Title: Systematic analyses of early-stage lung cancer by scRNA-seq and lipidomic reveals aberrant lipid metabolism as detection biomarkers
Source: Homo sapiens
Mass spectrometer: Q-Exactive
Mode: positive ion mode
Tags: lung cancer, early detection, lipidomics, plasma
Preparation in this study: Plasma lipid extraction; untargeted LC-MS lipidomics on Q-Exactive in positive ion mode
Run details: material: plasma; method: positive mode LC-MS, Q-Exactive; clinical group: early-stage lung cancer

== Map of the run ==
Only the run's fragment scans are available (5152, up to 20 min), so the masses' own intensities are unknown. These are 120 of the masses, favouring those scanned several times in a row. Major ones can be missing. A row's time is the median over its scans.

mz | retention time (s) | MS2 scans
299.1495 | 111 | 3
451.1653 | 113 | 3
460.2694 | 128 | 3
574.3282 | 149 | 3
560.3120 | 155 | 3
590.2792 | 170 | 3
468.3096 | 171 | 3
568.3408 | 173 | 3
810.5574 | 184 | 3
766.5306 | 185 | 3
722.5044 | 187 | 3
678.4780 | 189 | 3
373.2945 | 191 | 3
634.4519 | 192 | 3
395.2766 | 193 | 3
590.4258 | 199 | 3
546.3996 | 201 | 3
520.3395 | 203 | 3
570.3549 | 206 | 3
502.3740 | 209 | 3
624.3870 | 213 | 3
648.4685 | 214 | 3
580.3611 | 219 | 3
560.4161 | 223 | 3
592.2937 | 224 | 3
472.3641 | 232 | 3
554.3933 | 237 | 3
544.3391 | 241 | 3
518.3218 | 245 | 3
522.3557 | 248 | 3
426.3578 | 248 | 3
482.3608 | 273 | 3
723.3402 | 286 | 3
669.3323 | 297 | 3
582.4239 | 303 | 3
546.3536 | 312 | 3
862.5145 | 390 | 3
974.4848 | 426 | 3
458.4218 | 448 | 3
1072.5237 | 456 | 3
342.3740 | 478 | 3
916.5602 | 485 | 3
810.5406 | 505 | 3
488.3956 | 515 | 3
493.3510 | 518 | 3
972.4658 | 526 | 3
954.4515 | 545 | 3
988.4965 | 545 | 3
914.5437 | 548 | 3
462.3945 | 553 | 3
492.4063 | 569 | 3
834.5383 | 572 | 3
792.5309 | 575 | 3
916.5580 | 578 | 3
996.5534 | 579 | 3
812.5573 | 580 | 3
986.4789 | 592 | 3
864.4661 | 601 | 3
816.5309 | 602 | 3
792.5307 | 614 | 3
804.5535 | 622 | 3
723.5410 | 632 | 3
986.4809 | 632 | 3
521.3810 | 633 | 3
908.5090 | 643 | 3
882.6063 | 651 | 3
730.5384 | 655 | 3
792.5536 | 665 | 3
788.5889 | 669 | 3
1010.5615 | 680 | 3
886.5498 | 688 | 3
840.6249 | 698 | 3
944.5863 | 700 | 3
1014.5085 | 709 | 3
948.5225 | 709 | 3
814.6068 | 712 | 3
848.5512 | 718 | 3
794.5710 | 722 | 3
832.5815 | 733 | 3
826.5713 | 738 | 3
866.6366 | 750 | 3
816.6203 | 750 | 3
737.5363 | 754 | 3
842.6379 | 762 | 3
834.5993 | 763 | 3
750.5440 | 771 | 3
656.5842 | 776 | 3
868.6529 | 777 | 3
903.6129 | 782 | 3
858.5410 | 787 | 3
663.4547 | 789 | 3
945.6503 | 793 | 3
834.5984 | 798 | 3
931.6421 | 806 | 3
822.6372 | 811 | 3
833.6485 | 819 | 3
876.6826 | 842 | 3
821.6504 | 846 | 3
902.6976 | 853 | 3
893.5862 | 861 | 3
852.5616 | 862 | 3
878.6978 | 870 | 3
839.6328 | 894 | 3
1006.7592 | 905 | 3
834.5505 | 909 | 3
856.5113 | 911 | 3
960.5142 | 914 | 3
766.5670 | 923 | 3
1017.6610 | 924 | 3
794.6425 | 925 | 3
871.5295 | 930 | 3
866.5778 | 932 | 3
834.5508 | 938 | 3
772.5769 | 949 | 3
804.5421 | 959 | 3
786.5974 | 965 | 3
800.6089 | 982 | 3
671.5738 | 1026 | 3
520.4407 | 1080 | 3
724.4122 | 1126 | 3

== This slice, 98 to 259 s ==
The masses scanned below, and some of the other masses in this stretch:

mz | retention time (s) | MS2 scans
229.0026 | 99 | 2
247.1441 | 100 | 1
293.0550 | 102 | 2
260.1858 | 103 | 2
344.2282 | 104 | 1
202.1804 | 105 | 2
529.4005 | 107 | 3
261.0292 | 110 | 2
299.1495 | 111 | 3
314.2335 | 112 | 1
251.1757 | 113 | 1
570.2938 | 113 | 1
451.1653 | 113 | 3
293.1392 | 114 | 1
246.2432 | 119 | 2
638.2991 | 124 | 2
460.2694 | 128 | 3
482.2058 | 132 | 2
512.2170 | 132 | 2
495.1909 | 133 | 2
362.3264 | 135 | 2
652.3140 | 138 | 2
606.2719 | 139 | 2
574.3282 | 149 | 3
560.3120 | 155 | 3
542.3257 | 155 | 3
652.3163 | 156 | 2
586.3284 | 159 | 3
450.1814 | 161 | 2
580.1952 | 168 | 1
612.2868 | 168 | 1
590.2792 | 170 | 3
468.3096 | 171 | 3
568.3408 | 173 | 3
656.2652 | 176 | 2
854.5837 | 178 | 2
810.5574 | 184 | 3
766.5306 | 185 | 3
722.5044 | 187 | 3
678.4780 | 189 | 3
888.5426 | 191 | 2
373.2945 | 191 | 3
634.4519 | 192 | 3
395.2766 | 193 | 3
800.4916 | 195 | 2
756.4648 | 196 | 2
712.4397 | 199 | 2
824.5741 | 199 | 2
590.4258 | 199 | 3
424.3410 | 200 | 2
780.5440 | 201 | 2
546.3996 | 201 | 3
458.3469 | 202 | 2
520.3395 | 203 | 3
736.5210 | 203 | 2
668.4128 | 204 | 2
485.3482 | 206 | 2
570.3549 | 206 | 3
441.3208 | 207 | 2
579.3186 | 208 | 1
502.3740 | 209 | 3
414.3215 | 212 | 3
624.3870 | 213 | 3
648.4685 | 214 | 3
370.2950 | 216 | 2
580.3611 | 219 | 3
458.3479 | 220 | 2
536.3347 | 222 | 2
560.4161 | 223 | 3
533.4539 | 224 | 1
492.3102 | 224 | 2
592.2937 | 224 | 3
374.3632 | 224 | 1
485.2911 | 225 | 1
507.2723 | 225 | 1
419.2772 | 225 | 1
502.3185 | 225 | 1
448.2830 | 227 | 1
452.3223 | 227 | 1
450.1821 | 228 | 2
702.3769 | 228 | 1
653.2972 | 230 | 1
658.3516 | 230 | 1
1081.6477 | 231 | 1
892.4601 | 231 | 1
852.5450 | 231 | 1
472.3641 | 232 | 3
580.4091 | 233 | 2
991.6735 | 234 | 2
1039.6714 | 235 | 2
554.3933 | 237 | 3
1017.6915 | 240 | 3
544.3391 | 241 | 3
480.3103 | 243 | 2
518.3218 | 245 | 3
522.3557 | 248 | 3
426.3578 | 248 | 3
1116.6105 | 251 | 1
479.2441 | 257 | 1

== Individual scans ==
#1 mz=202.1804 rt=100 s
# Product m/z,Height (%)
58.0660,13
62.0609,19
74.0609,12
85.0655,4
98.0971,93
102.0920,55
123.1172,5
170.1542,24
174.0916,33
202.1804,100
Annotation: Ion C11H24NO2+, likely [M+H]+ of C11H23NO2; structure open. Estimated probability 0.96.
Assigned peaks: m/z 202.1804 precursor | m/z 170.1542 C10H20NO+ (CH4O lost) | m/z 123.1172 C9H15+ | m/z 102.0920 C5H12NO+ | m/z 98.0971 C6H12N+ | m/z 85.0655 C5H9O+ | m/z 74.0609 C3H8NO+ | m/z 62.0609 C2H8NO+ | m/z 58.0660 C3H8N+

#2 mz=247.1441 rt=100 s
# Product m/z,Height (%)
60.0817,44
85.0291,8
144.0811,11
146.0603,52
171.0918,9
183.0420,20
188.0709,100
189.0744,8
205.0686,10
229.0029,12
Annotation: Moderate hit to Hypaphorine, C[N+](C)(C)C(Cc1c[nH]c2ccccc12)C(=O)[O-]; C14H18N2O2 as [M+H]+. The formula is firmer than the structure.
Assigned peaks: m/z 188.0709 C11H10NO2+ (C3H9N lost) | m/z 146.0603 C9H8NO+ | m/z 144.0811 C10H10N+ | m/z 60.0817 C3H10N+

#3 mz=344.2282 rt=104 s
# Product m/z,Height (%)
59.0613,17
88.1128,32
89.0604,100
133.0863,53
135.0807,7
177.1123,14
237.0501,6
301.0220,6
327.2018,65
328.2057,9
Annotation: The ion is C14H34NO8+. Estimated probability 1.00.
Assigned peaks: m/z 327.2018 C14H31O8+ (NH3 lost) | m/z 177.1123 C8H17O4+ | m/z 135.0807 C9H11O+ | m/z 133.0863 C6H13O3+ | m/z 89.0604 C4H9O2+

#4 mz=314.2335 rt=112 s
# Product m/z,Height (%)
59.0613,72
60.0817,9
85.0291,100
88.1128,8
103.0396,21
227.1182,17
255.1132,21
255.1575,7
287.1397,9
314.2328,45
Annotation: The ion is C17H32NO4+. Estimated probability 1.00.
Assigned peaks: m/z 314.2328 precursor | m/z 103.0396 C4H7O3+ | m/z 88.1128 C5H14N+ | m/z 85.0291 C4H5O2+ | m/z 60.0817 C3H10N+

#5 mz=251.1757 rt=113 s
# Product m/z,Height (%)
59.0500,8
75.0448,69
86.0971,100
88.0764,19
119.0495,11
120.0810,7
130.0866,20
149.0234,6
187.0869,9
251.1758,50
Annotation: Ion C14H23N2O2+, likely [M+H]+ of C14H22N2O2; structure open. Estimated probability 0.88.
Assigned peaks: m/z 251.1758 precursor | m/z 130.0866 C6H12NO2+ | m/z 120.0810 C8H10N+ | m/z 119.0495 C8H7O+ | m/z 88.0764 C4H10NO+ | m/z 86.0971 C5H12N+ | m/z 75.0448 C3H7O2+ | m/z 59.0500 C3H7O+

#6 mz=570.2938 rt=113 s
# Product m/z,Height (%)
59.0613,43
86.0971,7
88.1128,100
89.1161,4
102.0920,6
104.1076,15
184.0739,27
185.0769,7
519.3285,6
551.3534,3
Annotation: Small ions: 104.1076 C5H14NO+, 88.1128 C5H14N+, 86.0971 C5H12N+, 59.0613 C2H7N2+. Formula: undetermined. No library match.

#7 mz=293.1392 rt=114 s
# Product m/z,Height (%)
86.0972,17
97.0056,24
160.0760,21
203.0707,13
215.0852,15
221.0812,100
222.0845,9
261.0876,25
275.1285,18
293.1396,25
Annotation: Neutral losses: H2O to 275.1285. Small ions: 86.0972 C5H12N+. Possible markers: 86.0972 (leucine or isoleucine immonium). Formula: undetermined. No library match.

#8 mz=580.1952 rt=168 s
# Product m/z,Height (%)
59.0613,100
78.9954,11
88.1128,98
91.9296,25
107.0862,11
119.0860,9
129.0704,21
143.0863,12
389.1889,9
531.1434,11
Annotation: Small ions: 143.0863 C11H11+, 129.0704 C10H9+, 119.0860 C9H11+, 107.0862 C8H11+, 88.1128 C5H14N+, 59.0613 C2H7N2+. Formula: undetermined. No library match.

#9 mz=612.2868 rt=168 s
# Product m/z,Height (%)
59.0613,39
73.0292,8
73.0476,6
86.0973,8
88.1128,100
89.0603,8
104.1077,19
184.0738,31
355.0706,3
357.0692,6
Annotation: Small ions: 104.1077 C5H14NO+, 89.0603 C4H9O2+, 88.1128 C5H14N+, 86.0973 C5H12N+, 73.0292 C3H5O2+, 59.0613 C2H7N2+. Possible markers: 104.1077 (choline). Formula: undetermined. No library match.

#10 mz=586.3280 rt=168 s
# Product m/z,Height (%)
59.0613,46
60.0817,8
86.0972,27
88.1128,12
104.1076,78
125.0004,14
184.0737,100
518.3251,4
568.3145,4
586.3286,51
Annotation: Small ions: 104.1076 C5H14NO+, 88.1128 C5H14N+, 86.0972 C5H12N+, 60.0817 C3H10N+, 59.0613 C2H7N2+. Possible markers: 104.1076 (choline). Formula: undetermined. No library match.

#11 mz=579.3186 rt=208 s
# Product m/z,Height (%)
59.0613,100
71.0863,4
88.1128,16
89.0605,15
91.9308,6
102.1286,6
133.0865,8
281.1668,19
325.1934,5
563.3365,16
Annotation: Small ions: 102.1286 C6H16N+, 89.0605 C4H9O2+, 88.1128 C5H14N+, 59.0613 C2H7N2+. Possible markers: 89.0605 (polyethylene glycol unit). Formula: undetermined. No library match.

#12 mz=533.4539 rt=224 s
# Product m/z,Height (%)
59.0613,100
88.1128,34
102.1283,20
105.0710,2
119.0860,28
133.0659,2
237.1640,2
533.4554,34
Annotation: The ion is C32H62NaO4+. This ion alone may not settle the call. Much of the strong signal is not assigned to this ion.

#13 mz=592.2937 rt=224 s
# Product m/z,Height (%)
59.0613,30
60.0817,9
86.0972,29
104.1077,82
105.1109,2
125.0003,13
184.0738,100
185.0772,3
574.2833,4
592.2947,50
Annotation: Small ions: 104.1077 C5H14NO+, 86.0972 C5H12N+, 60.0817 C3H10N+, 59.0613 C2H7N2+. Possible markers: 104.1077 (choline). Formula: undetermined. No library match.

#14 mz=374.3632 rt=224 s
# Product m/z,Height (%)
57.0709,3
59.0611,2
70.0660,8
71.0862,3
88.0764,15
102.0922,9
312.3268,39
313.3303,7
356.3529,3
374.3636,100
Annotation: Tentatively 2-[hexadecyl-[2-(2-hydroxyethoxy)ethyl]amino]ethanol, CCCCCCCCCCCCCCCCN(CCO)CCOCCO or a related isomer (C22H47NO3, [M+H]+). Estimated probability 0.62.
Assigned peaks: m/z 374.3636 precursor | m/z 356.3529 C22H46NO2+ (H2O lost) | m/z 312.3268 C20H42NO+ (C2H6O2 lost) | m/z 102.0922 C5H12NO+ | m/z 88.0764 C4H10NO+ | m/z 71.0862 C5H11+ | m/z 70.0660 C4H8N+ | m/z 57.0709 C4H9+

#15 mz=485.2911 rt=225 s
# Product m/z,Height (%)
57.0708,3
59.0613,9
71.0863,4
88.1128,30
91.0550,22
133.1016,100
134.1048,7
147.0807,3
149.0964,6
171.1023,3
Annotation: Likely CCCc1ccc(C2OC(C(O)CO)C3OC(c4ccc(CCC)cc4)OC(CCC)C3O2)cc1 (C29H40O6, [M+H]+). Estimated probability 0.72.
Possible structures for C29H40O6 [M+H]+ (probability): CCCc1ccc(C2OC(C(O)CO)C3OC(c4ccc(CCC)cc4)OC(CCC)C3O2)cc1 0.72 | none of these 0.28
Assigned peaks: m/z 149.0964 C10H13O+ | m/z 133.1016 C10H13+ | m/z 91.0550 C7H7+ benzyl/tropylium

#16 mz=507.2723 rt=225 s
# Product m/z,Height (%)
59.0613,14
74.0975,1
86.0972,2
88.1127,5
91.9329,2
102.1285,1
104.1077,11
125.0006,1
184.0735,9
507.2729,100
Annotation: Elutes with scan 15, and the two masses fit one molecule, C29H40O6, as [M+H]+ there and [M+Na]+ here. From this scan alone: Small ions: 104.1077 C5H14NO+, 102.1285 C6H16N+, 88.1127 C5H14N+, 86.0972 C5H12N+, 74.0975 C4H12N+, 59.0613 C2H7N2+. Possible markers: 104.1077 (choline). Formula: undetermined. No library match.

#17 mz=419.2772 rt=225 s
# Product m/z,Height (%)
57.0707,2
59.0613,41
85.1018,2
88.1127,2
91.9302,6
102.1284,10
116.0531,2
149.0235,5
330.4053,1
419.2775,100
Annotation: The ion is C23H40NaO5+. This ion alone may not settle the call.

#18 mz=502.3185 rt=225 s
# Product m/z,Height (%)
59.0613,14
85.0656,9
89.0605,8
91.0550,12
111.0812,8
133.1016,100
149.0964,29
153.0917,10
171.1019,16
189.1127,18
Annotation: Appears at about the same time as scan 15, and the two masses fit one molecule, C29H40O6, as [M+H]+ there and [M+NH4]+ here. So this ion is probably C29H44NO6+.
Assigned peaks: m/z 189.1127 C9H17O4+ | m/z 171.1019 C9H15O3+ | m/z 153.0917 C9H13O2+ | m/z 149.0964 C10H13O+ | m/z 133.1016 C10H13+ | m/z 111.0812 C7H11O+ | m/z 91.0550 C7H7+ | m/z 85.0656 C5H9O+

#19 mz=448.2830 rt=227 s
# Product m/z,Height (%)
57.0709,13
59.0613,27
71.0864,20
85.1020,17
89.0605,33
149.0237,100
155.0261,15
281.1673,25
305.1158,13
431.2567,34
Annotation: Neutral losses: NH3 to 431.2567. Small ions: 89.0605 C4H9O2+, 85.1020 C6H13+, 71.0864 C5H11+, 59.0613 C2H7N2+, 57.0709 C4H9+. Possible markers: 89.0605 (polyethylene glycol unit). Tentative formulas, best first: C24H38N3O5+ 0.21. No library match.

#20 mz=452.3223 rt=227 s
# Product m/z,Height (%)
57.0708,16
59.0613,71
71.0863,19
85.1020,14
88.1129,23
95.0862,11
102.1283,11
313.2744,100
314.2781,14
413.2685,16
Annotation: Small ions: 102.1283 C6H16N+, 95.0862 C7H11+, 88.1129 C5H14N+, 85.1020 C6H13+, 71.0863 C5H11+, 59.0613 C2H7N2+, 57.0708 C4H9+. Formula: undetermined. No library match.

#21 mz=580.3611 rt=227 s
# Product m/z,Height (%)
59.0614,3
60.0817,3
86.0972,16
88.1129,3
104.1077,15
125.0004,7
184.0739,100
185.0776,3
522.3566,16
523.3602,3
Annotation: Tentative composition C28H55NO9P+. Estimated probability 0.70. Likely class: Glycerophospholipids.
Assigned peaks: m/z 522.3566 C26H53NO7P+ (C2H2O2 lost) | m/z 125.0004 C2H6O4P+ | m/z 104.1077 C5H14NO+ | m/z 86.0972 C5H12N+

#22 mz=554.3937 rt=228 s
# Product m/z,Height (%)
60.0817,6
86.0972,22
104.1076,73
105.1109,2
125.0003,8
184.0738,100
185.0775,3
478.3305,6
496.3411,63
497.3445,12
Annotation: Ion C26H57N3O7P+, likely [M+NH4]+ of C26H53N2O7P; structure open. Estimated probability 0.72.
Assigned peaks: m/z 496.3411 C24H51NO7P+ (C2H6N2 lost) | m/z 478.3305 C24H49NO6P+ (C2H8N2O lost) | m/z 125.0003 C2H6O4P+ | m/z 104.1076 C5H14NO+ | m/z 86.0972 C5H12N+ | m/z 60.0817 C3H10N+

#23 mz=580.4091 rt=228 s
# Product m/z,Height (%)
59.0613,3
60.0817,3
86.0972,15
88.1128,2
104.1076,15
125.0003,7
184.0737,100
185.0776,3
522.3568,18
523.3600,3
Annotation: Tentative composition C28H59N3O7P+. Estimated probability 0.74.
Assigned peaks: m/z 522.3568 C26H53NO7P+ (C2H6N2 lost) | m/z 125.0003 C2H6O4P+ | m/z 104.1076 C5H14NO+ | m/z 86.0972 C5H12N+

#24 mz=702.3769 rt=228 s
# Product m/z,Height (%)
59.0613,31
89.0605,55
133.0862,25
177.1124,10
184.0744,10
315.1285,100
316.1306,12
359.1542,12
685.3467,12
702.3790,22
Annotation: Small ions: 89.0605 C4H9O2+, 59.0613 C2H7N2+. Possible markers: 89.0605 (polyethylene glycol unit). Formula: undetermined. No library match.

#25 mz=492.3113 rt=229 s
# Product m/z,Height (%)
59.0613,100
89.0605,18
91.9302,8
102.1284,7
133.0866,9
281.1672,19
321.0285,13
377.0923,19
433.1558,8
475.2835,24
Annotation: Tentative composition C25H47ClNO6+. Much of the strong signal is not assigned to this ion.

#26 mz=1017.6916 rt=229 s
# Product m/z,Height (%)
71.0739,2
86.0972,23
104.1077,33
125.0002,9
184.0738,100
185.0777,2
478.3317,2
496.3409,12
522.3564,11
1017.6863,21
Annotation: Small ions: 104.1077 C5H14NO+, 86.0972 C5H12N+. Possible markers: 104.1077 (choline). Formula: undetermined. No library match.

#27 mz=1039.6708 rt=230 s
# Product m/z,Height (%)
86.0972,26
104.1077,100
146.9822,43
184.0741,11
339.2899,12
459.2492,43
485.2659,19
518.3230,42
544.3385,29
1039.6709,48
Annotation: Probably LPC 18:2, C26H50NO7P, as [2M+H]+. This ion alone may not settle the call. Estimated probability 0.79.
Assigned peaks: m/z 1039.6709 precursor | m/z 339.2899 C21H39O3+ | m/z 104.1077 C5H14NO+ | m/z 86.0972 C5H12N+

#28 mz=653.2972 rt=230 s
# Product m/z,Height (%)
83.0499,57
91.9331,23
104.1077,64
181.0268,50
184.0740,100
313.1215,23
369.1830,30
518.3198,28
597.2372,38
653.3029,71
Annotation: Neutral losses: C4H8 to 597.2372. Small ions: 104.1077 C5H14NO+. Possible markers: 104.1077 (choline). Formula: undetermined. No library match.

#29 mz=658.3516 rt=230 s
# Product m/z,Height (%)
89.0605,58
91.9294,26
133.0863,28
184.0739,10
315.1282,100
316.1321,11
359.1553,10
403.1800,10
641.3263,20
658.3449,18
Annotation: Neutral losses: NH3 to 641.3263. Small ions: 89.0605 C4H9O2+. Possible markers: 89.0605 (polyethylene glycol unit). Formula: undetermined. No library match.

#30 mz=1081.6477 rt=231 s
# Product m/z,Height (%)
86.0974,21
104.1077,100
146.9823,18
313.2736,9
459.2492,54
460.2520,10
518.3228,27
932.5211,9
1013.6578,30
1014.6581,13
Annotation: Small ions: 104.1077 C5H14NO+, 86.0974 C5H12N+. Possible markers: 104.1077 (choline). Formula: undetermined. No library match.

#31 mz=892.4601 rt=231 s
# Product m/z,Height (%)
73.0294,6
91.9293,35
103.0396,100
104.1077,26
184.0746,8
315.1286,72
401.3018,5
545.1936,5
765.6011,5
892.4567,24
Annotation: Small ions: 104.1077 C5H14NO+, 103.0396 C4H7O3+, 73.0294 C3H5O2+. Possible markers: 104.1077 (choline). Formula: undetermined. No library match.

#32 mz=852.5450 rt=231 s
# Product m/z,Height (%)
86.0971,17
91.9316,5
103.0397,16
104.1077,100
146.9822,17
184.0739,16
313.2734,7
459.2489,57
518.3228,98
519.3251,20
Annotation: Small ions: 104.1077 C5H14NO+, 103.0397 C4H7O3+, 86.0971 C5H12N+. Possible markers: 104.1077 (choline). Formula: undetermined. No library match.

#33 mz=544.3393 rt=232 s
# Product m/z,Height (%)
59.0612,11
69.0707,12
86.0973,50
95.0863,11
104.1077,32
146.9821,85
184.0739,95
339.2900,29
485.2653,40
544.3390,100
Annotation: Tentative composition C26H52NNaO7P+. Estimated probability 0.81. Likely class: Glycerophospholipids.
Assigned peaks: m/z 544.3390 precursor | m/z 485.2653 C23H43NaO7P+ (C3H9N lost) | m/z 146.9821 C2H5NaO4P+ | m/z 104.1077 C5H14NO+ | m/z 95.0863 C7H11+ | m/z 86.0973 C5H12N+ | m/z 69.0707 C5H9+

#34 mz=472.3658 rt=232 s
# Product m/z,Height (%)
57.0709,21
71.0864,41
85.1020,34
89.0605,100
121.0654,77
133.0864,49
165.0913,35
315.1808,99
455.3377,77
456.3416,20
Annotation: Ion C26H50NO6+, likely [M+NH4]+ of C26H46O6; structure open. Estimated probability 0.74.
Assigned peaks: m/z 455.3377 C26H47O6+ (NH3 lost) | m/z 315.1808 C16H27O6+ | m/z 165.0913 C10H13O2+ | m/z 121.0654 C8H9O+ | m/z 85.1020 C6H13+ | m/z 71.0864 C5H11+ | m/z 57.0709 C4H9+

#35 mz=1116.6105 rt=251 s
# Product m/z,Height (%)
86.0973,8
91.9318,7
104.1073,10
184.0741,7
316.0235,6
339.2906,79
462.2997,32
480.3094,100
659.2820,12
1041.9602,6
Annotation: Small ions: 104.1073 C5H14NO+, 86.0973 C5H12N+. Formula: undetermined. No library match.

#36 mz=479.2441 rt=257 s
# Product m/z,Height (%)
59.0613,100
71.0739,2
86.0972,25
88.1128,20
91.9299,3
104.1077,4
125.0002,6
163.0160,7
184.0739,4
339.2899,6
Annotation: Tentative composition C23H41Cl2N2O4+. This ion alone may not settle the call. Estimated probability 0.87.
Assigned peaks: m/z 339.2899 C21H39O3+ | m/z 125.0002 C3H6ClO3+ | m/z 104.1077 C5H14NO+ | m/z 88.1128 C5H14N+ | m/z 86.0972 C5H12N+ | m/z 59.0613 C2H7N2+

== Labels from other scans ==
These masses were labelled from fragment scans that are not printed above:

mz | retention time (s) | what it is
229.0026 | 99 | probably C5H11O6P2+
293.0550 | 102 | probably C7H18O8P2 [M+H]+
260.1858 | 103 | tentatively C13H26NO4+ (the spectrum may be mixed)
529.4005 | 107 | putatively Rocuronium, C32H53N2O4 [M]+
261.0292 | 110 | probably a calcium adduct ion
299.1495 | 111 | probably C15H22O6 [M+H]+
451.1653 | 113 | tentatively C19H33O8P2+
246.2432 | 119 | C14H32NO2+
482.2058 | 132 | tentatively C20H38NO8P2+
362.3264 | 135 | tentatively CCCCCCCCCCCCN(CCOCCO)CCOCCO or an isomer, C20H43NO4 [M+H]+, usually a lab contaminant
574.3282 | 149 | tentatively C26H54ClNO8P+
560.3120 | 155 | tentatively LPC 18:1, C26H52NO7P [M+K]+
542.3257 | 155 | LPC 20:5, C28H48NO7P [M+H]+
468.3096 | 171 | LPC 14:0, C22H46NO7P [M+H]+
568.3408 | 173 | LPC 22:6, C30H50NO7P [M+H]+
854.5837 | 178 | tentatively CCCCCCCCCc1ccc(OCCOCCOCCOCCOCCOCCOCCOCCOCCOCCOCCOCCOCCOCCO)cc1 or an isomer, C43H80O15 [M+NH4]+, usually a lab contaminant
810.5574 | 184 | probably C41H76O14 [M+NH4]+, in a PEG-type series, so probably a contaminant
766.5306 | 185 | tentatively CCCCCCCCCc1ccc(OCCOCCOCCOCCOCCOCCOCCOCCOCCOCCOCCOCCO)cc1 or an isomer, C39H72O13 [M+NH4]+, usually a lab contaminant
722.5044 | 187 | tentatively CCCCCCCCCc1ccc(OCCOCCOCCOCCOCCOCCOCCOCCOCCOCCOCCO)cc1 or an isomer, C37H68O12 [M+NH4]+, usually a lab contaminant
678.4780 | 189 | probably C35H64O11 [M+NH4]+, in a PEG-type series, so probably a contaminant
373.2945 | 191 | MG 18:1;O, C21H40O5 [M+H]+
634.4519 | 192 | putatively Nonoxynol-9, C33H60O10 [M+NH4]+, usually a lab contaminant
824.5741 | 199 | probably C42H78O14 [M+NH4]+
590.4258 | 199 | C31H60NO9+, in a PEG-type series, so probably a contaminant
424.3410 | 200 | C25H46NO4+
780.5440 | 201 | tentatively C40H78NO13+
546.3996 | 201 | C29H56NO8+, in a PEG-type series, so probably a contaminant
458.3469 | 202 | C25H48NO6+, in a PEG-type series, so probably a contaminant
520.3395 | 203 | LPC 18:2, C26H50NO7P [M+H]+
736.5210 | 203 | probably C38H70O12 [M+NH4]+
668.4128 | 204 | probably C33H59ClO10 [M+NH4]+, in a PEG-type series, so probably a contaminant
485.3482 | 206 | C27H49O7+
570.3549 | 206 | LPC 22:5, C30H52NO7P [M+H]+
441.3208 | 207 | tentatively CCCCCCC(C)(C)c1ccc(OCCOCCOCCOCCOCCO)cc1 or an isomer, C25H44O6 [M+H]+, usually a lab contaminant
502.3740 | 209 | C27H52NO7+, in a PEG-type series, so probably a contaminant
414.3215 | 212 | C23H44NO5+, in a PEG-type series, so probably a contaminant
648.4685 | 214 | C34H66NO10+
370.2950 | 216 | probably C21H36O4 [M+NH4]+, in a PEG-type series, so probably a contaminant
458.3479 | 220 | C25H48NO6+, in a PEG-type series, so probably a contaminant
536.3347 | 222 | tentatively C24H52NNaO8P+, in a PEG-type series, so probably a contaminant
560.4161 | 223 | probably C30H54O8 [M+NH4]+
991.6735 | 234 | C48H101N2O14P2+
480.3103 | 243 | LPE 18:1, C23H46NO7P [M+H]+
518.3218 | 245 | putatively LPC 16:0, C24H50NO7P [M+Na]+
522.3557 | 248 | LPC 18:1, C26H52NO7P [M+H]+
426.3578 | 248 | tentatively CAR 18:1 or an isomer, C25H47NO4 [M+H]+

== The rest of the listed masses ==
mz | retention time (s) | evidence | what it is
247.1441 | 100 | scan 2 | tentatively Hypaphorine or an isomer, C14H18N2O2 [M+H]+
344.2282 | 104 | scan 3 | C14H34NO8+
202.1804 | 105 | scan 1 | probably C11H23NO2 [M+H]+
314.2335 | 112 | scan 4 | C17H32NO4+
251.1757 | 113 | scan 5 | probably C14H22N2O2 [M+H]+
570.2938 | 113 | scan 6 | not assigned
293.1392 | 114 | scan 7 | not assigned
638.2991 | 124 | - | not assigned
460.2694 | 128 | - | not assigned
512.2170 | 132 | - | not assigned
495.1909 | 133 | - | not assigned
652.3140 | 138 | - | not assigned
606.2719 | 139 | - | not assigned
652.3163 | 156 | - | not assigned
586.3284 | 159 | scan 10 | not assigned
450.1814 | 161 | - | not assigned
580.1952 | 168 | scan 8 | not assigned
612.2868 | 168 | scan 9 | not assigned
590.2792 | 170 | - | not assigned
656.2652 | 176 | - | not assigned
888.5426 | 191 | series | probably an ethoxylated polymer, one of a series 44.026 Da apart in neutral mass
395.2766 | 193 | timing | probably [M+Na]+ of the molecule that gives 373.2945 (MG 18:1;O)
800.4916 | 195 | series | probably an ethoxylated polymer, one of a series 44.026 Da apart in neutral mass
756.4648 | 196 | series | probably an ethoxylated polymer, one of a series 44.026 Da apart in neutral mass
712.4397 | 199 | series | probably an ethoxylated polymer, one of a series 44.026 Da apart in neutral mass
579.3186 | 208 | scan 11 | not assigned
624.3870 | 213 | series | probably an ethoxylated polymer, one of a series 44.026 Da apart in neutral mass
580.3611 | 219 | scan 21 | tentatively C28H55NO9P+, in a PEG-type series, so probably a contaminant
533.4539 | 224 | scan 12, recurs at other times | probably C32H62NaO4+ (the spectrum may be mixed) (perhaps background, or a peak's tail)
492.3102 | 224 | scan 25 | tentatively C25H47ClNO6+ (the spectrum may be mixed), in a PEG-type series, so probably a contaminant
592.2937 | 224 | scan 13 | not assigned
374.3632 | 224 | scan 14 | tentatively 2-[hexadecyl-[2-(2-hydroxyethoxy)ethyl]amino]ethanol or an isomer, C22H47NO3 [M+H]+, usually a lab contaminant
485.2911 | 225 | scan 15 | likely CCCc1ccc(C2OC(C(O)CO)C3OC(c4ccc(CCC)cc4)OC(CCC)C3O2)cc1, C29H40O6 [M+H]+
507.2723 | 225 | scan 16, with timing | probably [M+Na]+ of the molecule that gives 485.2911 (C29H40O6)
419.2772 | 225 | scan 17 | probably C23H40NaO5+
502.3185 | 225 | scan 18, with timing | probably [M+NH4]+ of the molecule that gives 485.2911 (C29H40O6)
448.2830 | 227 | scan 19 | not assigned
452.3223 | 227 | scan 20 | not assigned
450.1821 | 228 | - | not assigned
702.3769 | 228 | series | probably an ethoxylated polymer, one of a series 44.026 Da apart in neutral mass
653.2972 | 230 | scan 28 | not assigned
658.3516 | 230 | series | probably an ethoxylated polymer, one of a series 44.026 Da apart in neutral mass
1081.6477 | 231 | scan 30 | not assigned
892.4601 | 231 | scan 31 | not assigned
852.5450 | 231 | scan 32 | not assigned
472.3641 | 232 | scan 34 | probably C26H46O6 [M+NH4]+
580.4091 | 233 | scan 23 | tentatively C28H59N3O7P+
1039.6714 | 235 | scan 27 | likely LPC 18:2, C26H50NO7P [2M+H]+
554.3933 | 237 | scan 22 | probably C26H53N2O7P [M+NH4]+
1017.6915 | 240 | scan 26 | not assigned
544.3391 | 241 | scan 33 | tentatively C26H52NNaO7P+
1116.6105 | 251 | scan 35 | not assigned
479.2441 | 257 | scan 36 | tentatively C23H41Cl2N2O4+

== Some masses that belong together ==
- At 191 s, 2 masses probably come from one molecule, MG 18:1;O (C21H40O5): 373.2945 [M+H]+ and 395.2766 [M+Na]+.
- At 225 s, 3 masses probably come from one molecule, likely CCCc1ccc(C2OC(C(O)CO)C3OC(c4ccc(CCC)cc4)OC(CCC)C3O2)cc1 (C29H40O6): 485.2911 [M+H]+, 507.2723 [M+Na]+ and 502.3185 [M+NH4]+.